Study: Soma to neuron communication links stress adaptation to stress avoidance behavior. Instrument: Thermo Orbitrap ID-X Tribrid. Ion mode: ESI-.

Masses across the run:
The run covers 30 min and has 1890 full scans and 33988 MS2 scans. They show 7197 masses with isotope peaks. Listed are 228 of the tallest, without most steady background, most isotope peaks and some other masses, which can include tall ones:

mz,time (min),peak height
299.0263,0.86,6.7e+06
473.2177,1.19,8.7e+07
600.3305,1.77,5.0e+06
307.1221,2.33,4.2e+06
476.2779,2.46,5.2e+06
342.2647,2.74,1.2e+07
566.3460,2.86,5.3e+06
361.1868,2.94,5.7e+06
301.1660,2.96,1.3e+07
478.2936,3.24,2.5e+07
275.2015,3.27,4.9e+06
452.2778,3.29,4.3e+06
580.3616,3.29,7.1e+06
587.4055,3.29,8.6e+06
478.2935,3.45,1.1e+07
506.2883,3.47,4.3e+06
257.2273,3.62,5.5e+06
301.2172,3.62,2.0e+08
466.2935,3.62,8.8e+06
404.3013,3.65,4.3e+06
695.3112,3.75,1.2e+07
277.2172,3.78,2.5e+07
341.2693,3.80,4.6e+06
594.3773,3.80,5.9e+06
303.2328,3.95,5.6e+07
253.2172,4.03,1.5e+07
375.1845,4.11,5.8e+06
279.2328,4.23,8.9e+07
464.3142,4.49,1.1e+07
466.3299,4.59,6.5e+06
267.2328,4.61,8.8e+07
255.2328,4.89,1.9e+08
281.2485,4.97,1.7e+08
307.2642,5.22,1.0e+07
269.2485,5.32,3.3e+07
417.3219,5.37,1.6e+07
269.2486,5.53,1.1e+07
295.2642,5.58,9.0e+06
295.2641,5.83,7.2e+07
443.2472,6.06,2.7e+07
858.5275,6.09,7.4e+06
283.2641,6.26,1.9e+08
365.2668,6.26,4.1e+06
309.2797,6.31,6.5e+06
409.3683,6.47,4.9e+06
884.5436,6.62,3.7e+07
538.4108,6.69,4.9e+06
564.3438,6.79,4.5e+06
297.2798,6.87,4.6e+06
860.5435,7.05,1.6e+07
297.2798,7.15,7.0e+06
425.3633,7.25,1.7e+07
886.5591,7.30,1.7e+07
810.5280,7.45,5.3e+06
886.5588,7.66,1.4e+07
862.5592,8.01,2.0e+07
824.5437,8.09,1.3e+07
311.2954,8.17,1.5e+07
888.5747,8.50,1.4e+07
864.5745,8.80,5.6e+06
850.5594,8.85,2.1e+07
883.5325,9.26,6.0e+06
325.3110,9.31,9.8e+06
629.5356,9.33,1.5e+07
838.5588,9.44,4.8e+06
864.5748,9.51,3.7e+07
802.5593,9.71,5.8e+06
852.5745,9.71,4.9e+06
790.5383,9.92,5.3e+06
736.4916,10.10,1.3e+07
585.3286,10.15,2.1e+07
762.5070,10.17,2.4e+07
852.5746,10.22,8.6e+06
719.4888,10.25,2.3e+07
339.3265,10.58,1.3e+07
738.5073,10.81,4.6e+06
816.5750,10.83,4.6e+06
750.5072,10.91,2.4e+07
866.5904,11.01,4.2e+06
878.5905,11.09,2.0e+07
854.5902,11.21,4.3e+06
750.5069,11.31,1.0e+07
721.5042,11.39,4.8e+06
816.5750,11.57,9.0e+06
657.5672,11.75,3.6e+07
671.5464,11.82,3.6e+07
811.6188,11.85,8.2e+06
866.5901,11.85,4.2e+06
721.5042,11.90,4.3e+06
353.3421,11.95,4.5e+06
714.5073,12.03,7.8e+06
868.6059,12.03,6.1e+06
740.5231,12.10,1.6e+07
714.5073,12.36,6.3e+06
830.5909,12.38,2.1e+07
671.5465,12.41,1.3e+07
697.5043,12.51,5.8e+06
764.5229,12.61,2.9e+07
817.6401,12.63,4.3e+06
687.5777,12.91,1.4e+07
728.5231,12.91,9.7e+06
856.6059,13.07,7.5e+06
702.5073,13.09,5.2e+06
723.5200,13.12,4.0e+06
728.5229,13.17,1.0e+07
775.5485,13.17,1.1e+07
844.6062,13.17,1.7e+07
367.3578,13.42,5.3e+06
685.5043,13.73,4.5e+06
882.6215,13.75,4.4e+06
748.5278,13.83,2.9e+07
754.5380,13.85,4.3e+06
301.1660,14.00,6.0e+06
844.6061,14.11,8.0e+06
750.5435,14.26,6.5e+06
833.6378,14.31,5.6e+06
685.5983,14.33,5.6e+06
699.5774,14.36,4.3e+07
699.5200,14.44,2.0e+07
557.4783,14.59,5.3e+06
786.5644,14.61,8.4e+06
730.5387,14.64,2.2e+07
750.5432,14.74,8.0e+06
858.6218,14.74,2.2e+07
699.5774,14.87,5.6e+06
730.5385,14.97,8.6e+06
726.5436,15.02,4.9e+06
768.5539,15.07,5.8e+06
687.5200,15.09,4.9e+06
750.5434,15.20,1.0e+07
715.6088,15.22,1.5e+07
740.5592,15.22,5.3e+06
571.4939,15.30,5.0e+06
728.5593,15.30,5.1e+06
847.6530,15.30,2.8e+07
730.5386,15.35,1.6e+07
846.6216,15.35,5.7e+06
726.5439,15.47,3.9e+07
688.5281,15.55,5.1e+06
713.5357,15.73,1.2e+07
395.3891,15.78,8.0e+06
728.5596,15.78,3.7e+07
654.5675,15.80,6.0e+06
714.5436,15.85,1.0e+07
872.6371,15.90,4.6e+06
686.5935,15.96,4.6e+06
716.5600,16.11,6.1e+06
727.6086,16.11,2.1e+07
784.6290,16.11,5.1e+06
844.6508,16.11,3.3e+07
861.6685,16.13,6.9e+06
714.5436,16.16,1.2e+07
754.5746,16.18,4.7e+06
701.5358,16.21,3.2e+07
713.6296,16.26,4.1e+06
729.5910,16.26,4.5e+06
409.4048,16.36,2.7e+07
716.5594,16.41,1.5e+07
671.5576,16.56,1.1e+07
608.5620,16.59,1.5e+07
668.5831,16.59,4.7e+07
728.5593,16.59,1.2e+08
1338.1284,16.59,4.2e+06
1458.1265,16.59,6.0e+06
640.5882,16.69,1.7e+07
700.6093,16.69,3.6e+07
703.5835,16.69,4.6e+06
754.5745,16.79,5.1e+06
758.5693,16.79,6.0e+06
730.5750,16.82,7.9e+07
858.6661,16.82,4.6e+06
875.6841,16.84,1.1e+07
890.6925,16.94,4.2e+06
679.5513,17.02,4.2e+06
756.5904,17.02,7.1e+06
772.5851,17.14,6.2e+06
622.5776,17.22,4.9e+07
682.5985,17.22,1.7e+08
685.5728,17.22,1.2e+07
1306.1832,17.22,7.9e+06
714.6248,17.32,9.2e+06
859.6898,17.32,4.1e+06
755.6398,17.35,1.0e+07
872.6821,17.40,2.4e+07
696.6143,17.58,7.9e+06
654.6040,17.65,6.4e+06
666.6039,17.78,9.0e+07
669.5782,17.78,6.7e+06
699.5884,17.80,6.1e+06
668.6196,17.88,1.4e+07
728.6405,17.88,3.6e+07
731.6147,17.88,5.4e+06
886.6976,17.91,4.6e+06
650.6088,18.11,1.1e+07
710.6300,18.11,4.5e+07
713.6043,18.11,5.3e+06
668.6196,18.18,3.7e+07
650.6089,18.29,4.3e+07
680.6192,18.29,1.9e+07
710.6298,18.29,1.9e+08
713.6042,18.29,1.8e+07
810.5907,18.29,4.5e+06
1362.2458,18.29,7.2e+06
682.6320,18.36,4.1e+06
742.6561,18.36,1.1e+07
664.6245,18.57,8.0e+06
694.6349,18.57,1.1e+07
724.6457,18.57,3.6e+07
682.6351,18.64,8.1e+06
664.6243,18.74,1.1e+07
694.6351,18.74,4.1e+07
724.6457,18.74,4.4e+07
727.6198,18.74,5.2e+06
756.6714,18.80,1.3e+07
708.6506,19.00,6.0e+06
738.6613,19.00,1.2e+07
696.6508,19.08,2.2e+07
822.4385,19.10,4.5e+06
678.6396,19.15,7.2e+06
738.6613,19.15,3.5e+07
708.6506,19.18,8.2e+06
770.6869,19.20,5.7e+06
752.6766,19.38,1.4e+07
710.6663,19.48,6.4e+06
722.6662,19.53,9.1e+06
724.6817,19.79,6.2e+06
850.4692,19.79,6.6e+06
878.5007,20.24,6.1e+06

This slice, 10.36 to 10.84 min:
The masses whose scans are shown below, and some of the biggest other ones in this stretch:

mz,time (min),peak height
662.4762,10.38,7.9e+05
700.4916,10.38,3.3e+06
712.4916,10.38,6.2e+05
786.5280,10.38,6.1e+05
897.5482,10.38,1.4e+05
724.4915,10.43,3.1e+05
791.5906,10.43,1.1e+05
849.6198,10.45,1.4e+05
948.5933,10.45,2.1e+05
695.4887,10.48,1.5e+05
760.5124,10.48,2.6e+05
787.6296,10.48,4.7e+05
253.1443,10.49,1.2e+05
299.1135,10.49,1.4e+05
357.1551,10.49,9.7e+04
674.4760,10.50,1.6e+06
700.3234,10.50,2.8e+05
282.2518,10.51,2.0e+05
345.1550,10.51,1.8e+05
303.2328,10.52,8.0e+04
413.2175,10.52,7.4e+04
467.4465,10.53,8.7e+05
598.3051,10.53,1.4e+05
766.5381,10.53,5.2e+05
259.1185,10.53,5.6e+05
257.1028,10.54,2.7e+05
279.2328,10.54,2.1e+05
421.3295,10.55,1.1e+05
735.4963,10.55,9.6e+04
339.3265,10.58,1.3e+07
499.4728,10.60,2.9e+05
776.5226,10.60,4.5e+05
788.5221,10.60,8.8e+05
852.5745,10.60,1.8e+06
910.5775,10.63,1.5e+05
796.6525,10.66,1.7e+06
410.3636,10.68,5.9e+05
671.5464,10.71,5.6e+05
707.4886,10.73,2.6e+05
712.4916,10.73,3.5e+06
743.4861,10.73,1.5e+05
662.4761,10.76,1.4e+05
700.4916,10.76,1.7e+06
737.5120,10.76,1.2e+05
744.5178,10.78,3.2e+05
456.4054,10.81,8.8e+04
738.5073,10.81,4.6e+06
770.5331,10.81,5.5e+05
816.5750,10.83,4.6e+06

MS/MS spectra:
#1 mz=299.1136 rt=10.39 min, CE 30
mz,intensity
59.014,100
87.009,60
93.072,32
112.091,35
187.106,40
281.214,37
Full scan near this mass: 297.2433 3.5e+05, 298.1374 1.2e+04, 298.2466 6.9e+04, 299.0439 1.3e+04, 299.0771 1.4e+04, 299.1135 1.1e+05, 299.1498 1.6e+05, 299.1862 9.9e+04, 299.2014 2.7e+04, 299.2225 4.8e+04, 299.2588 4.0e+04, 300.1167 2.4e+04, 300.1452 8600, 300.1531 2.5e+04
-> Tentative composition C14H19O7-. A better scan would help confirm this. The spectrum may be mixed.
Annotated peaks: 59.014 C2H3O2-; 87.009 C3H3O3-

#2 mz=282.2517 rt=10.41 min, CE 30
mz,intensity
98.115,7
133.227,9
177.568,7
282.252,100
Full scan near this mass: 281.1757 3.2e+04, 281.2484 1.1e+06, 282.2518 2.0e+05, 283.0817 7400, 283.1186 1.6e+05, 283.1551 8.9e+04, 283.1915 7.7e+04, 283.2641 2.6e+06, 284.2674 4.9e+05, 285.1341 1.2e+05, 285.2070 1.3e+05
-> The ion is C18H33O2-. The selected precursor is its M+1 isotope peak.

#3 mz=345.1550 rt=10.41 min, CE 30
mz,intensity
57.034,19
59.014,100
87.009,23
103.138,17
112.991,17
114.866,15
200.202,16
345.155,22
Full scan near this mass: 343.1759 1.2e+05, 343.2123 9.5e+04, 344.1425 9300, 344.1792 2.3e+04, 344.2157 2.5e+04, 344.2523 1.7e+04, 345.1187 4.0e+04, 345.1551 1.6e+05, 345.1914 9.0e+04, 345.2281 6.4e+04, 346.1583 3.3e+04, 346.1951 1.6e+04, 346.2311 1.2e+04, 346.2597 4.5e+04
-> The ion is C16H25O8-.
Annotated peaks: 57.034 C3H5O-; 59.014 C2H3O2-; 87.009 C3H3O3-; 345.155 precursor

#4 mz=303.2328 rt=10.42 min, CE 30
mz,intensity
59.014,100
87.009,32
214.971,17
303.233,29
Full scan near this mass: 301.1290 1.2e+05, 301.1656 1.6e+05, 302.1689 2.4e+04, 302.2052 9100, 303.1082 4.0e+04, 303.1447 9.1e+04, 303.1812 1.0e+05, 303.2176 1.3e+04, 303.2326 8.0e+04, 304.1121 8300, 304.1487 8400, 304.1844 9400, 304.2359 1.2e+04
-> The ion is C20H31O2-. May be an in-source fragment.
Annotated peaks: 59.014 C2H3O2-; 303.233 precursor

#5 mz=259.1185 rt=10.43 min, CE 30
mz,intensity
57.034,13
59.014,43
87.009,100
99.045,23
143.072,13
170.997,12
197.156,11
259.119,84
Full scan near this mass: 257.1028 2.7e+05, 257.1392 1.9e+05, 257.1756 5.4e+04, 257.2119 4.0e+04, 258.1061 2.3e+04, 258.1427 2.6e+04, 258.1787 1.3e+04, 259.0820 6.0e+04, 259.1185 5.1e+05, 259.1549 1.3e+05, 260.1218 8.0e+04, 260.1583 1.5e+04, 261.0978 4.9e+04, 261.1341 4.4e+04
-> The ion is C12H19O6-.
Annotated peaks: 57.034 C3H5O-; 59.014 C2H3O2-; 87.009 C3H3O3-; 99.045 C5H7O2-; 143.072 C7H11O3-; 259.119 precursor

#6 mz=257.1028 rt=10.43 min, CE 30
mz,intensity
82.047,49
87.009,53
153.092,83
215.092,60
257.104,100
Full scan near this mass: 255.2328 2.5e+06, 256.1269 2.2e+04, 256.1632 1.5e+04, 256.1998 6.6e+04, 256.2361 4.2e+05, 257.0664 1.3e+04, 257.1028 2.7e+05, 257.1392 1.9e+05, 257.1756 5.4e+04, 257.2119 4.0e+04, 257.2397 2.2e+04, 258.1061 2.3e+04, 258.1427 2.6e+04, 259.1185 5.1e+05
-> The ion is C12H17O6-.
Annotated peaks: 87.009 C3H3O3-; 153.092 C9H13O2-; 215.092 C10H15O5- loss of C2H2O; 257.104 precursor

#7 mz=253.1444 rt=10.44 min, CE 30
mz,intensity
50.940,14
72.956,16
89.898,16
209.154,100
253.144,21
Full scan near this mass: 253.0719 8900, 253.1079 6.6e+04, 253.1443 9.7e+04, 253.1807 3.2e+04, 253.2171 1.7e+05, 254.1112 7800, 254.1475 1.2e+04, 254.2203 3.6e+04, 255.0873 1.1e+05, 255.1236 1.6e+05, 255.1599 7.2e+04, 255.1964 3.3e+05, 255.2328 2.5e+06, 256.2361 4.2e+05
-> Ion C14H21O4-, likely [M-H]- of C14H22O4; structure open. The spectrum may be mixed.
Candidates for C14H22O4 [M-H]-, with the chance of each: C=C1C(=O)OC(CCCCCCCC)C1C(=O)O, p=26%; 4-methyl-2-octyl-5-oxo-2H-furan-3-carboxylic acid, CCCCCCCCC1OC(=O)C(C)=C1C(=O)O, p=3%; other, p=71%
Annotated peaks: 209.154 C13H21O2- loss of CO2; 253.144 precursor

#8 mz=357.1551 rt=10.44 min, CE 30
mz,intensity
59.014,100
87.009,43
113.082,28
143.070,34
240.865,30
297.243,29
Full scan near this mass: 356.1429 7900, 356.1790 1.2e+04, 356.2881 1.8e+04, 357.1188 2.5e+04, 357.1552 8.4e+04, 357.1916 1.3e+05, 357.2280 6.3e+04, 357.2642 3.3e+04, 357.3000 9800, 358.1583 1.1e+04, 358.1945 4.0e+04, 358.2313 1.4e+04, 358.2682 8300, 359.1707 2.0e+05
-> The ion is C17H25O8-. A better scan would help confirm this. The spectrum may be mixed.
Annotated peaks: 59.014 C2H3O2-; 87.009 C3H3O3-; 143.070 C7H11O3-

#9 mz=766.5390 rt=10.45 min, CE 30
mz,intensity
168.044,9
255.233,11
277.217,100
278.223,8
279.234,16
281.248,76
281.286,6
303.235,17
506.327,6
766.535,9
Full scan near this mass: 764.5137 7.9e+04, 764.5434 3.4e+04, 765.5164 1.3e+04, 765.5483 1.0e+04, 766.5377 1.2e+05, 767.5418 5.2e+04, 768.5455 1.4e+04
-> The ion is C43H77NO8P-. Class: Glycerophospholipids.
Annotated peaks: 168.044 C4H11NO4P-; 255.233 C16H31O2-; 277.217 C18H29O2-; 281.248 C18H33O2-; 281.286 C19H37O-; 766.535 precursor

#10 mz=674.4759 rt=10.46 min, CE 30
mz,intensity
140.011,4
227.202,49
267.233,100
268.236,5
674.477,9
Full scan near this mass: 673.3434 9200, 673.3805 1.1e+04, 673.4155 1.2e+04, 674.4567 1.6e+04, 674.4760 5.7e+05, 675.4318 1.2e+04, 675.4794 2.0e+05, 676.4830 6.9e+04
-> Level 3: PE 14:0_17:1 | C36H70NO8P | [M-H]-.
Annotated peaks: 140.011 C2H7NO4P-; 227.202 C14H27O2-; 267.233 C17H31O2-; 674.477 precursor

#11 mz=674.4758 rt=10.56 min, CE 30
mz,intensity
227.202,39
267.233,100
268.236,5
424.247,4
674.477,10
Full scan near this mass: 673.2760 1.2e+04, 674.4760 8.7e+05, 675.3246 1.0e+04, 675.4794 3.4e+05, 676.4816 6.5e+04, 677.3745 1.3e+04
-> Level 3: PE 14:0_17:1 | C36H70NO8P | [M-H]-.
Annotated peaks: 227.202 C14H27O2-; 267.233 C17H31O2-; 424.247 C19H39NO7P-; 674.477 precursor

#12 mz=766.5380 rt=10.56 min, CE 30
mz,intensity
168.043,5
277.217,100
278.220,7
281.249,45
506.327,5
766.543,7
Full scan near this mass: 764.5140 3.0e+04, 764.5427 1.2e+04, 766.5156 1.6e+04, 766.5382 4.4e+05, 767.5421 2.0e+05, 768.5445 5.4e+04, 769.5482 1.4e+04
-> The ion is C43H77NO8P-. Class: Glycerophospholipids.
Annotated peaks: 168.043 C4H11NO4P-; 277.217 C18H29O2-; 281.249 C18H33O2-; 766.543 precursor

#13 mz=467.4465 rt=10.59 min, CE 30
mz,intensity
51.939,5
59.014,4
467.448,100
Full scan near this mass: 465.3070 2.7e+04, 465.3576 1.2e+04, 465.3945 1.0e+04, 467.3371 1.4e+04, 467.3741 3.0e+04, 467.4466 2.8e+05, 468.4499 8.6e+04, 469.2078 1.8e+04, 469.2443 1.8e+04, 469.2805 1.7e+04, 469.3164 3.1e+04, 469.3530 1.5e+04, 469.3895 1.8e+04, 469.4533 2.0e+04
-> Tentative composition C30H59O3-. A better scan would help confirm this.

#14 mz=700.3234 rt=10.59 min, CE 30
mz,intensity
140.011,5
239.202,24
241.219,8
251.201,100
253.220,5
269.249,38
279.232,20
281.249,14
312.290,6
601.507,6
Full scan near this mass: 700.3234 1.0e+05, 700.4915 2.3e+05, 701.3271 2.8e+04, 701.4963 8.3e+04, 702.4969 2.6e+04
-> Ranked ion formulas (unconfirmed): C26H54NO20- 0.82. Assuming C26H54NO20-: peaks explained: 281.249 C18H33O2-, 279.232 C18H31O2-, 269.249 C17H33O2-, 251.201 C16H27O2-, 239.202 C15H27O2-. The spectrum may be mixed.

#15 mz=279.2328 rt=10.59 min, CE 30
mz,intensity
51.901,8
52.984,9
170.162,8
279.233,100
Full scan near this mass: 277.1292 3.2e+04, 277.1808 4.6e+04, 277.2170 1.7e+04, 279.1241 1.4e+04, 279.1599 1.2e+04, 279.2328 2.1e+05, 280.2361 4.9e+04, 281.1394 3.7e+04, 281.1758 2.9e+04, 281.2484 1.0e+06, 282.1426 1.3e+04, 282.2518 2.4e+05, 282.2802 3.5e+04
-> The ion is C18H31O2-. May be an in-source fragment.

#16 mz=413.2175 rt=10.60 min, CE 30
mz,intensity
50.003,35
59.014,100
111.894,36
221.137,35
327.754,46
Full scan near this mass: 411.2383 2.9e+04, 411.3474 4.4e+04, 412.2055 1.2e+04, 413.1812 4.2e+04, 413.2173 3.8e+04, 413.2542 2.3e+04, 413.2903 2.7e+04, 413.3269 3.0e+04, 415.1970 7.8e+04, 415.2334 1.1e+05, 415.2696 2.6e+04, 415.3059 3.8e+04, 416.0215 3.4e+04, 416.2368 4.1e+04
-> Tentative composition C21H33O8-. The spectrum may be mixed.

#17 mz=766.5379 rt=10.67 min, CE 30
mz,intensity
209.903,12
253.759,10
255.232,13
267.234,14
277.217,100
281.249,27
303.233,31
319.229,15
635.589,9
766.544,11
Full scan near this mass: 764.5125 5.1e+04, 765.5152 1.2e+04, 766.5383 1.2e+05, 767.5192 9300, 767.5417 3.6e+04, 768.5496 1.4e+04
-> Ion C43H77NO8P-, likely [M-H]- of C43H78NO8P; structure open. Class: Glycerophospholipids.
Candidates for C43H78NO8P [M-H]-, with the chance of each: CCC=CCC=CCC=CCCCCCCCC(=O)OC(COC(=O)CCCCCCCC=CCCCCCCCC)COP(=O)(O)OCCN(C)C, p=12%; other, p=88%
Annotated peaks: 255.232 C16H31O2-; 267.234 C17H31O2-; 277.217 C18H29O2-; 281.249 C18H33O2-; 303.233 C20H31O2-; 319.229 C20H31O3-; 766.544 precursor

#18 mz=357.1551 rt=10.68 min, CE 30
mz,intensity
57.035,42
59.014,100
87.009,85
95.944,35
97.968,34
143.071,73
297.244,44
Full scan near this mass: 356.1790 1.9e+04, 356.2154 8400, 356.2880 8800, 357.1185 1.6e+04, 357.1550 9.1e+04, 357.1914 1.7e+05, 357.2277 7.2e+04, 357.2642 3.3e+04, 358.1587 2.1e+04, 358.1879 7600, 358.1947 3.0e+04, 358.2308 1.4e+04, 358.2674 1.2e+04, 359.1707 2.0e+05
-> The ion is C17H25O8-.
Annotated peaks: 57.035 C3H5O-; 59.014 C2H3O2-; 87.009 C3H3O3-; 143.071 C7H11O3-

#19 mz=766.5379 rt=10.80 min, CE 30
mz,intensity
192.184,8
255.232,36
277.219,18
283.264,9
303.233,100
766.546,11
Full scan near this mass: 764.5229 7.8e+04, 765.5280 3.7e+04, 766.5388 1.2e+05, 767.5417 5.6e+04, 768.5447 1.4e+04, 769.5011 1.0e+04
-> Likely the lipid PE 38:4 (C43H78NO8P, [M-H]-).
Annotated peaks: 255.232 C16H31O2-; 283.264 C18H35O2-; 303.233 C20H31O2-; 766.546 precursor

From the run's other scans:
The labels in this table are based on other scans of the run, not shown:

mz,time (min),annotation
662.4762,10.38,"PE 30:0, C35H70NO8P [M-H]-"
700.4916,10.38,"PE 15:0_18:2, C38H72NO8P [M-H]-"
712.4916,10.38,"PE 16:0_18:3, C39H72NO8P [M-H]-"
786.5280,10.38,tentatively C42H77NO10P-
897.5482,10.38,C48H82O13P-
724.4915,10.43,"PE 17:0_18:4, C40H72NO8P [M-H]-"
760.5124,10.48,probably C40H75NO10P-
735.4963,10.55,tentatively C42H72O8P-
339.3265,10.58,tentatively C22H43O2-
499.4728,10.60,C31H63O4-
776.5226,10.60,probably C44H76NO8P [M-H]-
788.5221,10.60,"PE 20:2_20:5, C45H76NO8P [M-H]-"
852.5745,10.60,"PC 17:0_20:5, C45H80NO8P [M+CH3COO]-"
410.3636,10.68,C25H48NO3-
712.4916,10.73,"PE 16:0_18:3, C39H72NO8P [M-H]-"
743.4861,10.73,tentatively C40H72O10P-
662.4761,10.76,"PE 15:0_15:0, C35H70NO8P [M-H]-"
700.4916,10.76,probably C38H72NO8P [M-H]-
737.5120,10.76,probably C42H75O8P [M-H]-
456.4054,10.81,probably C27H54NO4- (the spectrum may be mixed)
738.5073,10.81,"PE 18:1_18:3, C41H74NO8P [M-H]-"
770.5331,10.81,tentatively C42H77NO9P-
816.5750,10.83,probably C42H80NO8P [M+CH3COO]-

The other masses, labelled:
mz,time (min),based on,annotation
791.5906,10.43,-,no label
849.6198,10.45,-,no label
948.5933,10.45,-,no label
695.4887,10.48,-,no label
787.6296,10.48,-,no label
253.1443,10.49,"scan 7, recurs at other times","probably C14H22O4 [M-H]- (the spectrum may be mixed) (perhaps background, or a peak's tail)"
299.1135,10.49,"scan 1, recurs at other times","tentatively C14H19O7- (the spectrum may be mixed) (perhaps background, or a peak's tail)"
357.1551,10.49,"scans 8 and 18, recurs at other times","probably C17H25O8- (the spectrum may be mixed) (perhaps background, or a peak's tail)"
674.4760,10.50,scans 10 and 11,"PE 14:0_17:1, C36H70NO8P [M-H]-"
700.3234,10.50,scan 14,no label
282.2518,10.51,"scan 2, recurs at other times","perhaps an isotope peak of C18H33O2- (perhaps background, or a peak's tail)"
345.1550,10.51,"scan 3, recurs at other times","C16H25O8- (perhaps background, or a peak's tail)"
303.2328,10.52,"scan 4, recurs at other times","probably C20H31O2- (perhaps background, or a peak's tail)"
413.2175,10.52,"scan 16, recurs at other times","tentatively C21H33O8- (the spectrum may be mixed) (perhaps background, or a peak's tail)"
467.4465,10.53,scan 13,tentatively C30H59O3-
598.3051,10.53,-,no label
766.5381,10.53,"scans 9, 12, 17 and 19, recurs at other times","likely PE 38:4, C43H78NO8P [M-H]- (perhaps background, or a peak's tail)"
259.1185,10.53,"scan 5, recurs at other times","C12H19O6- (perhaps background, or a peak's tail)"
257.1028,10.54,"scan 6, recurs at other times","C12H17O6- (perhaps background, or a peak's tail)"
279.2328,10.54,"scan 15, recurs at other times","probably C18H31O2- (perhaps background, or a peak's tail)"
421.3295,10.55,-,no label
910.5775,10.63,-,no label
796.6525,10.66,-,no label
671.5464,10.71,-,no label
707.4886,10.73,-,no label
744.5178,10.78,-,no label